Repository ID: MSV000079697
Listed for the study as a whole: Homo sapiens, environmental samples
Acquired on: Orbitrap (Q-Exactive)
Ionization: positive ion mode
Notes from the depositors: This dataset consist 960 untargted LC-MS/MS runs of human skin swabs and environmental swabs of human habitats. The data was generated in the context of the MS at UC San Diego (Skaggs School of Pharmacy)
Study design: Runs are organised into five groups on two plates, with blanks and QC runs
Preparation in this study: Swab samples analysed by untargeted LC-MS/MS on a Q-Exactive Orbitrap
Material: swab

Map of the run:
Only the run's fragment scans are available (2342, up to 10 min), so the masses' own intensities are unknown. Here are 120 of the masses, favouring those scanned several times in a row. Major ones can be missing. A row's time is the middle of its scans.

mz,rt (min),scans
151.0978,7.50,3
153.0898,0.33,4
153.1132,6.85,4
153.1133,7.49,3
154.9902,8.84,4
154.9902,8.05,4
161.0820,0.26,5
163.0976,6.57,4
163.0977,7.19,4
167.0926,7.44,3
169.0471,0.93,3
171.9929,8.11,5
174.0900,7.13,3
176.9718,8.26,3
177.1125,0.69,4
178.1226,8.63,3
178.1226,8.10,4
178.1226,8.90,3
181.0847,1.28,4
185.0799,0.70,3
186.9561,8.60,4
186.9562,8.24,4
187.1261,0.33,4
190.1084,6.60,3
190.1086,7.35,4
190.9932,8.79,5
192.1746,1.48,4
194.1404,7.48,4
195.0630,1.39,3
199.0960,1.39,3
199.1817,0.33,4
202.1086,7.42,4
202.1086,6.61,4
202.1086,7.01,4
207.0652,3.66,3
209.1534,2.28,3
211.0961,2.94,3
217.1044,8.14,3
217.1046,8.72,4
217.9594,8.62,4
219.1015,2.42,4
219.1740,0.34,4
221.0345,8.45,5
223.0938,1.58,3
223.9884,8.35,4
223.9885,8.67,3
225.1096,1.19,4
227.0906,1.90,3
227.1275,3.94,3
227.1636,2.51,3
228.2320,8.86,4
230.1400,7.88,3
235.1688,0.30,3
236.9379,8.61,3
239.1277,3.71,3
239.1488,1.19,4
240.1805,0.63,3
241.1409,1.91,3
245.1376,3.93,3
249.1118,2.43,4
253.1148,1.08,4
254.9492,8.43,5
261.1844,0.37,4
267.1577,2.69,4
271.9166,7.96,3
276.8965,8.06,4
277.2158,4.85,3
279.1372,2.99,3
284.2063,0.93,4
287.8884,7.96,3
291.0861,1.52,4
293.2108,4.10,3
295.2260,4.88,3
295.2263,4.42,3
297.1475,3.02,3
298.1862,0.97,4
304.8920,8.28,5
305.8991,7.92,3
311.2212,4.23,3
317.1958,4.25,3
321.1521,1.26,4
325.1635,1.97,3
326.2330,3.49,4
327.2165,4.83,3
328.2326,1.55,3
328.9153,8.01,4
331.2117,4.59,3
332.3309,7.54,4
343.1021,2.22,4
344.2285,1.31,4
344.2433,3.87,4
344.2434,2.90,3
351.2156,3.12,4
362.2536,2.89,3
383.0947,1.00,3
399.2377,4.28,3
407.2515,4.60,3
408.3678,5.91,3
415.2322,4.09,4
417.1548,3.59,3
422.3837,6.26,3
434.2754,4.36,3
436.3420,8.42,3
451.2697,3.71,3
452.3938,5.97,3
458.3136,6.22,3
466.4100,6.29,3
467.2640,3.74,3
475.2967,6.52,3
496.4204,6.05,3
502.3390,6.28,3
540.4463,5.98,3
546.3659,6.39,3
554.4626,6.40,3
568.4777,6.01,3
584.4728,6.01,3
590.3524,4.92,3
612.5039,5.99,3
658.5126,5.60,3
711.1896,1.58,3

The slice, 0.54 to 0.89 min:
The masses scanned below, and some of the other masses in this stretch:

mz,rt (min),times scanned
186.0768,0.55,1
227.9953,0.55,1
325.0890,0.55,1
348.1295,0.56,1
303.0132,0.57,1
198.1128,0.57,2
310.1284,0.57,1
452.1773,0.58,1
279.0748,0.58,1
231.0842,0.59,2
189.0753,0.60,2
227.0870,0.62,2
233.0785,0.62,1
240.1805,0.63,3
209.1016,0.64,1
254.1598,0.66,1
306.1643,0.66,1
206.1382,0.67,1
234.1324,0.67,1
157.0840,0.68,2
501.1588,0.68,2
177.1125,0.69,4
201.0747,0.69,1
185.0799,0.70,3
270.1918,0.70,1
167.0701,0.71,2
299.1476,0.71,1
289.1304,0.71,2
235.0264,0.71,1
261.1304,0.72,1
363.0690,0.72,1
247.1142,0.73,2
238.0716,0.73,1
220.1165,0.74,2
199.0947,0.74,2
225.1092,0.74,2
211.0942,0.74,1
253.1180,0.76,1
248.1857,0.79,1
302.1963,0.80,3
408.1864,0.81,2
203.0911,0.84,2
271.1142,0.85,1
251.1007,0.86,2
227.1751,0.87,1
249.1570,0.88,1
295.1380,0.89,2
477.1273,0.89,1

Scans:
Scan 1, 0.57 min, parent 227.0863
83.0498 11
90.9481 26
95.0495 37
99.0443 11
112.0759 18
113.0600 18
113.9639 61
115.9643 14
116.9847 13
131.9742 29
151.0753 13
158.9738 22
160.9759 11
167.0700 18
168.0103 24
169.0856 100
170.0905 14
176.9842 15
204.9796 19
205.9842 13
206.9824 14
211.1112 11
Fragments with one fitting formula: 113.0600 C6H9O2+, 112.0759 C6H10NO+, 99.0443 C5H7O2+, 95.0495 C6H7O+, 83.0498 C5H7O+. No confident formula. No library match.

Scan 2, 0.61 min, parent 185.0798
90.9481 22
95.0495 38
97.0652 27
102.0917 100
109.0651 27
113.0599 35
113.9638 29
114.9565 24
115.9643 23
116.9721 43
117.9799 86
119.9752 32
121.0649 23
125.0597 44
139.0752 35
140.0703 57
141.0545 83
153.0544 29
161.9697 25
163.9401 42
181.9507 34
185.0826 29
Ion formula C9H13O4+; adduct and structure open. This scan alone may not settle the call. Much of the strong signal is not assigned to this ion.

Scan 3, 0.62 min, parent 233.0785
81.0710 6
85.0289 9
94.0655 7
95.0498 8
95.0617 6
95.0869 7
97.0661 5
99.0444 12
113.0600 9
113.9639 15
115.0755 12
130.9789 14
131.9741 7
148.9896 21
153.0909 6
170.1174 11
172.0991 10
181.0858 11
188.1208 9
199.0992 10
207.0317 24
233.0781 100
Tentative composition C11H14NaO4+. Another ion of the same compound would help confirm this.

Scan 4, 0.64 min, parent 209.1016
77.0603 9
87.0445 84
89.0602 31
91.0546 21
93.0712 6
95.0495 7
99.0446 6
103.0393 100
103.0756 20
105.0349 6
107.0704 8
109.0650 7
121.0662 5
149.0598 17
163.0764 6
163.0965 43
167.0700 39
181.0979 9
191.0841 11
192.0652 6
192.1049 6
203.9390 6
Ion formula C8H17O6+; adduct and structure open. Estimated probability 0.97.
Peak formulas, by exact mass:
163.0965 C7H15O4+ (CH2O2 lost)
109.0650 C7H9O+
107.0704 C4H11O3+ (C4H6O3 lost)
103.0756 C5H11O2+ (C3H6O4 lost)
103.0393 C4H7O3+ (C4H10O3 lost)
99.0446 C5H7O2+
95.0495 C6H7O+
91.0546 C7H7+
89.0602 C4H9O2+ (C4H8O4 lost)
87.0445 C4H7O2+ (C4H10O4 lost)
77.0603 C3H9O2+ (C5H8O4 lost)

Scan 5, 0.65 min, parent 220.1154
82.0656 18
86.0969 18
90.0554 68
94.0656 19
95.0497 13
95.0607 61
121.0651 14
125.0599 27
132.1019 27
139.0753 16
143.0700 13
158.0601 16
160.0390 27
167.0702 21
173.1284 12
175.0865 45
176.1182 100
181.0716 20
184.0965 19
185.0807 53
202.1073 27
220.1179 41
Tentative composition C9H18NO5+. Estimated probability 0.83.
Peak formulas, by exact mass:
220.1179 precursor
202.1073 C9H16NO4+ (H2O lost)
185.0807 C9H13O4+ (H2O + NH3 lost)
184.0965 C9H14NO3+ (2 H2O lost)
167.0702 C9H11O3+ (2 H2O + NH3 lost)
143.0700 C7H11O3+ (C2H7NO2 lost)
139.0753 C8H11O2+
132.1019 C6H14NO2+ (C3H4O3 lost)
125.0599 C7H9O2+
121.0651 C8H9O+
95.0497 C6H7O+
94.0656 C6H8N+
90.0554 C3H8NO2+ (C6H10O3 lost)
86.0969 C5H12N+ (C4H6O5 lost)
82.0656 C5H8N+ (C4H10O5 lost)

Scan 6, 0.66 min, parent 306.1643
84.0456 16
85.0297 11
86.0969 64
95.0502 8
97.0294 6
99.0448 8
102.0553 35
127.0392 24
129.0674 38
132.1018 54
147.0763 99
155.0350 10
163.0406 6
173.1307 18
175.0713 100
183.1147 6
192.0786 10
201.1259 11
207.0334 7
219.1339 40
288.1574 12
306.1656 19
Ion C12H24N3O6+, likely [M+H]+ of C12H23N3O6; structure open. Estimated probability 0.96. Likely class: Polypeptides.
Peak formulas, by exact mass:
306.1656 precursor
219.1339 C9H19N2O4+ (C3H5NO2 lost)
175.0713 C6H11N2O4+ (C6H13NO2 lost)
155.0350 C7H7O4+
147.0763 C5H11N2O3+ (C7H13NO3 lost)
132.1018 C6H14NO2+ (C6H10N2O4 lost)
127.0392 C6H7O3+ (C6H17N3O3 lost)
102.0553 C4H8NO2+
99.0448 C5H7O2+
97.0294 C5H5O2+
95.0502 C6H7O+
86.0969 C5H12N+
Structure candidates for C12H23N3O6 [M+H]+, most likely first:
Ser-Ser-Leu, CC(C)CC(NC(=O)C(CO)NC(=O)C(N)CO)C(=O)O, p=49%
Ser-Ser-Ile, CCC(C)C(NC(=O)C(CO)NC(=O)C(N)CO)C(=O)O, p=10%
other, p=41%

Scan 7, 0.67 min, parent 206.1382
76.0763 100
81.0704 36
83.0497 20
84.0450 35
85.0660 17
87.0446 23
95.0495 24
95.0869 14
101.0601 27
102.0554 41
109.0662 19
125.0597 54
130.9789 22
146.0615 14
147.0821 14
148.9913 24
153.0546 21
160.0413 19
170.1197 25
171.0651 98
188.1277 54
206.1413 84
Losses from the precursor: H2O to 188.1277. Fragments with one fitting formula: 102.0554 C4H8NO2+, 101.0601 C5H9O2+, 87.0446 C4H7O2+, 76.0763 C3H10NO+. No confident formula. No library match.

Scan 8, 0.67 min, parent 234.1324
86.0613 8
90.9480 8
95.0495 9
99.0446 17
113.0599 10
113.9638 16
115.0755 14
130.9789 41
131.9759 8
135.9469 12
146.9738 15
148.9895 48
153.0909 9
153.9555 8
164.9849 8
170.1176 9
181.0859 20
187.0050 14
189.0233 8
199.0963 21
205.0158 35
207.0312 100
Ion formula C10H20NO5+; adduct and structure open. This scan alone may not settle the call. Much of the strong signal is not assigned to this ion.

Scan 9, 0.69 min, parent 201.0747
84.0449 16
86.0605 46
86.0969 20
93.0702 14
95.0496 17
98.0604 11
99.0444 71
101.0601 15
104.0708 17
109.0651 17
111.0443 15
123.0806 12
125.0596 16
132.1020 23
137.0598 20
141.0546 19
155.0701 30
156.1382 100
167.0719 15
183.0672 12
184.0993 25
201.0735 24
Losses from the precursor: CH2O2 to 155.0701, C2H4O2 to 141.0546, CH2O2 + H2O to 137.0598. Fragments with one fitting formula: 141.0546 C7H9O3+, 123.0806 C8H11O+, 111.0443 C6H7O2+, 109.0651 C7H9O+, 101.0601 C5H9O2+, 99.0444 C5H7O2+, 98.0604 C5H8NO+, 95.0496 C6H7O+, 93.0702 C7H9+, 84.0449 C4H6NO+. No confident formula. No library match.

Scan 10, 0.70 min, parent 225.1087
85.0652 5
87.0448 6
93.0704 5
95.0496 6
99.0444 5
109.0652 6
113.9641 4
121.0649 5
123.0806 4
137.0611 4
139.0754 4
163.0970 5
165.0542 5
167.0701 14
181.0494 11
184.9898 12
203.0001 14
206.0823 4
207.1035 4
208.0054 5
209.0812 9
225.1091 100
Ion C10H18NaO4+, likely [M+Na]+ of C10H18O4; structure open.

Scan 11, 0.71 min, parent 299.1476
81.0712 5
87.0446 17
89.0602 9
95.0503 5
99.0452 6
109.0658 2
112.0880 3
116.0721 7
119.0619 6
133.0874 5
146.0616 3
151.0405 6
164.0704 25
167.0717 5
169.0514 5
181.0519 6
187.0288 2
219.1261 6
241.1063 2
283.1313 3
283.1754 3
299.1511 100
Fragments with one fitting formula: 89.0602 C4H9O2+, 87.0446 C4H7O2+. No confident formula. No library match.

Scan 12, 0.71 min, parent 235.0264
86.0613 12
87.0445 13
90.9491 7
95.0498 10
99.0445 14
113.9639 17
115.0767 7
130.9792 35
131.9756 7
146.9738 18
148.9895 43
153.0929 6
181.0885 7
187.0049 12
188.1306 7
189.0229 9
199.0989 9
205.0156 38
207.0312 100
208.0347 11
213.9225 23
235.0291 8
Likely iron adduct ion: FeC7H15O5+. Estimated probability 0.87.

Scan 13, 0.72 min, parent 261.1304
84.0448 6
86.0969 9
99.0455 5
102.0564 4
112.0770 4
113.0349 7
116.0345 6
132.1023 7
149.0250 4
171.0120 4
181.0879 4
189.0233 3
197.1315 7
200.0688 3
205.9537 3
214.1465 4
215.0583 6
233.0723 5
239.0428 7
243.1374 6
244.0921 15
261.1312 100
No confident formula. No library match.

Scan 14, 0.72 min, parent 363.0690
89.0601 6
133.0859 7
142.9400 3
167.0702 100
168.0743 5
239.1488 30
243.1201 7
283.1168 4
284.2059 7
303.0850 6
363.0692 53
Fragments with one fitting formula: 89.0601 C4H9O2+. No confident formula. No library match.

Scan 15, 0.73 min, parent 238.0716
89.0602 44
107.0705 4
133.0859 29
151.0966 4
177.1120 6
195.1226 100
Fragments with one fitting formula: 89.0602 C4H9O2+. No confident formula. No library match.

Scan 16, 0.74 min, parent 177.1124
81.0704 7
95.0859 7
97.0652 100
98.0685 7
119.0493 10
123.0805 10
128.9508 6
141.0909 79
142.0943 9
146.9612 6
Ion C8H17O4+, likely [M+H]+ of C8H16O4; structure open. Estimated probability 0.97.
Peak formulas, by exact mass:
141.0909 C8H13O2+ (2 H2O lost)
123.0805 C8H11O+ (3 H2O lost)
97.0652 C6H9O+
95.0859 C7H11+
81.0704 C6H9+
Structure candidates for C8H16O4 [M+H]+, most likely first:
CC(O)C1(O)CCC(O)OC1C (in silico), p=18%
2,3-Dihydropyrenophorolic acid, CC(O)CCC(O)CCC(=O)O, p=4%
other, p=78%

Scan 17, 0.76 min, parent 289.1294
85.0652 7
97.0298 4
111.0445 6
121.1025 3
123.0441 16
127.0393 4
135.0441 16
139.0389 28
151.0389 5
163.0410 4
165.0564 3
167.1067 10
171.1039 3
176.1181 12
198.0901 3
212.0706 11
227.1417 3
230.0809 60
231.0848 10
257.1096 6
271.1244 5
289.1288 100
Ion C14H17N4O3+, likely [M+H]+ of C14H16N4O3; structure open. Estimated probability 0.76.
Peak formulas, by exact mass:
289.1288 precursor
230.0809 C13H12NO3+ (CH5N3 lost)
212.0706 C13H10NO2+ (CH7N3O lost)
176.1181 C10H14N3+ (C4H3NO3 lost)
167.1067 C10H15O2+ (C4H2N4O lost)
151.0389 C8H7O3+ (C6H10N4 lost)
139.0389 C7H7O3+ (C7H10N4 lost)
135.0441 C8H7O2+ (C6H10N4O lost)
127.0393 C6H7O3+ (C8H10N4 lost)
123.0441 C7H7O2+ (C7H10N4O lost)
111.0445 C6H7O2+ (C8H10N4O lost)
85.0652 C5H9O+

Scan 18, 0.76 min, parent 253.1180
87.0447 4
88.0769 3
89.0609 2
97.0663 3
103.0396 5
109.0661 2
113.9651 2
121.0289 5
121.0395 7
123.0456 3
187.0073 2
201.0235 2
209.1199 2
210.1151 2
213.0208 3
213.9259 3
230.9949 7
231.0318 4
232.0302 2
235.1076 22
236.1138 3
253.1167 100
Losses from the precursor: H2O to 235.1076. Fragments with one fitting formula: 103.0396 C4H7O3+, 87.0447 C4H7O2+. No confident formula. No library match.

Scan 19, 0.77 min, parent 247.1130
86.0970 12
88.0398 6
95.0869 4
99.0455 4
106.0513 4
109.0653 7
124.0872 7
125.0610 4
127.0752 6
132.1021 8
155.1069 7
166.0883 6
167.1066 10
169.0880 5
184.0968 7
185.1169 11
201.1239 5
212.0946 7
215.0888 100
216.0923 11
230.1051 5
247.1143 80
Fragments with one fitting formula: 155.1069 C9H15O2+, 132.1021 C6H14NO2+, 109.0653 C7H9O+, 88.0398 C3H6NO2+, 86.0970 C5H12N+. No confident formula. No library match.

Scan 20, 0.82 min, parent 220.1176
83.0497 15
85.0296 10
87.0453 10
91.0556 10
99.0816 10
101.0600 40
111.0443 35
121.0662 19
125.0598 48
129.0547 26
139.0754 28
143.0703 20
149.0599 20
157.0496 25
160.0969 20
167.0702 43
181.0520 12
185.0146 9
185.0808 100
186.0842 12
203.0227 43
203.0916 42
Ion formula C9H18NO5+; adduct and structure open. Estimated probability 1.00.
Peak formulas, by exact mass:
203.0916 C9H15O5+ (NH3 lost)
185.0808 C9H13O4+ (H2O + NH3 lost)
167.0702 C9H11O3+ (2 H2O + NH3 lost)
160.0969 C7H14NO3+ (C2H4O2 lost)
157.0496 C7H9O4+
149.0599 C9H9O2+
143.0703 C7H11O3+ (C2H7NO2 lost)
139.0754 C8H11O2+
129.0547 C6H9O3+ (C3H9NO2 lost)
125.0598 C7H9O2+
111.0443 C6H7O2+
101.0600 C5H9O2+ (C4H9NO3 lost)
83.0497 C5H7O+ (C4H11NO4 lost)

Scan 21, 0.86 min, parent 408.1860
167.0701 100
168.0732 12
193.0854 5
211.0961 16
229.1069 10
[M+NH4]+ of C17H26O10; a weak lead is COc1cc(CC(O)CO)cc(OC)c1OC1OC(CO)C(O)C(O)C1O or something close to it. Estimated probability 0.53.
Peak formulas, by exact mass:
229.1069 C11H17O5+ (C6H13NO5 lost)
211.0961 C11H15O4+ (C6H15NO6 lost)
193.0854 C11H13O3+
167.0701 C9H11O3+

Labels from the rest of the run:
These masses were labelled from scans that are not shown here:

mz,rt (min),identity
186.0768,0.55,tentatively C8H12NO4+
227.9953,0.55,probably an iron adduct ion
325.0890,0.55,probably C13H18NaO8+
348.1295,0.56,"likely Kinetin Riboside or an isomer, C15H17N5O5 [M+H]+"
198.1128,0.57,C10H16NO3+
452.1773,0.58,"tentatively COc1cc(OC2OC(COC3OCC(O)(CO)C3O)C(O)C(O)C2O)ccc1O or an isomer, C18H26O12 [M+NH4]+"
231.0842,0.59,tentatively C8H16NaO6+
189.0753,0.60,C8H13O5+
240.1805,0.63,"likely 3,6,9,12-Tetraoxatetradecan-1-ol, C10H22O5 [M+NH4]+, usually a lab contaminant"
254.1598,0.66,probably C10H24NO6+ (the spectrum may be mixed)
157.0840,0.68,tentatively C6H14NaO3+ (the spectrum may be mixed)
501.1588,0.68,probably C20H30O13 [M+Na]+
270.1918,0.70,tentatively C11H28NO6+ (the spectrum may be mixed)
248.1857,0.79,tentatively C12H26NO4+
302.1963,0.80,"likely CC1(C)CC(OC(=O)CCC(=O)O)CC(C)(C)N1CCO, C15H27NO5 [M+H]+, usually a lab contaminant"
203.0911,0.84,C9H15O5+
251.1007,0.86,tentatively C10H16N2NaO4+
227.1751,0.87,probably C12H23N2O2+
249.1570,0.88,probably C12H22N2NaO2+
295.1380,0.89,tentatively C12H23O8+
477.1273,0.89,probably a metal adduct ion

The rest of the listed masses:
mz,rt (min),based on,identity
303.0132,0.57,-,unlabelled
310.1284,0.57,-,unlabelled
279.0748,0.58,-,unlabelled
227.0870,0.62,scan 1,unlabelled
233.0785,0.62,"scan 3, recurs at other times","tentatively C11H14NaO4+ (perhaps background, or a peak's tail)"
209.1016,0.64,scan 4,C8H17O6+
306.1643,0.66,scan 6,probably C12H23N3O6 [M+H]+
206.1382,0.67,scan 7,unlabelled
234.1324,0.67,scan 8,probably C10H20NO5+ (the spectrum may be mixed)
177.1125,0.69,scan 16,probably C8H16O4 [M+H]+
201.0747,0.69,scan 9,unlabelled
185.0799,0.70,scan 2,probably C9H13O4+ (the spectrum may be mixed)
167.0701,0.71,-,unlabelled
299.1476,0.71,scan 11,unlabelled
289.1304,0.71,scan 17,probably C14H16N4O3 [M+H]+
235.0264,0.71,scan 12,probably an iron adduct ion
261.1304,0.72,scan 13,unlabelled
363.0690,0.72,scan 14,unlabelled
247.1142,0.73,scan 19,unlabelled
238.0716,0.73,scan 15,unlabelled
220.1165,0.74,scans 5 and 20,tentatively C9H18NO5+
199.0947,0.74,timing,probably [M+Na]+ of the molecule that gives 177.1125 (C8H16O4)
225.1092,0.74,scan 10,probably C10H18O4 [M+Na]+
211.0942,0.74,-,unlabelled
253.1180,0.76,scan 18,unlabelled
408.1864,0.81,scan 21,"tentatively COc1cc(CC(O)CO)cc(OC)c1OC1OC(CO)C(O)C(O)C1O or an isomer, C17H26O10 [M+NH4]+"
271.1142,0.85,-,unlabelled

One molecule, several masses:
- At 0.69 min, 2 masses probably come from one molecule, C8H16O4: 177.1125 [M+H]+ and 199.0947 [M+Na]+.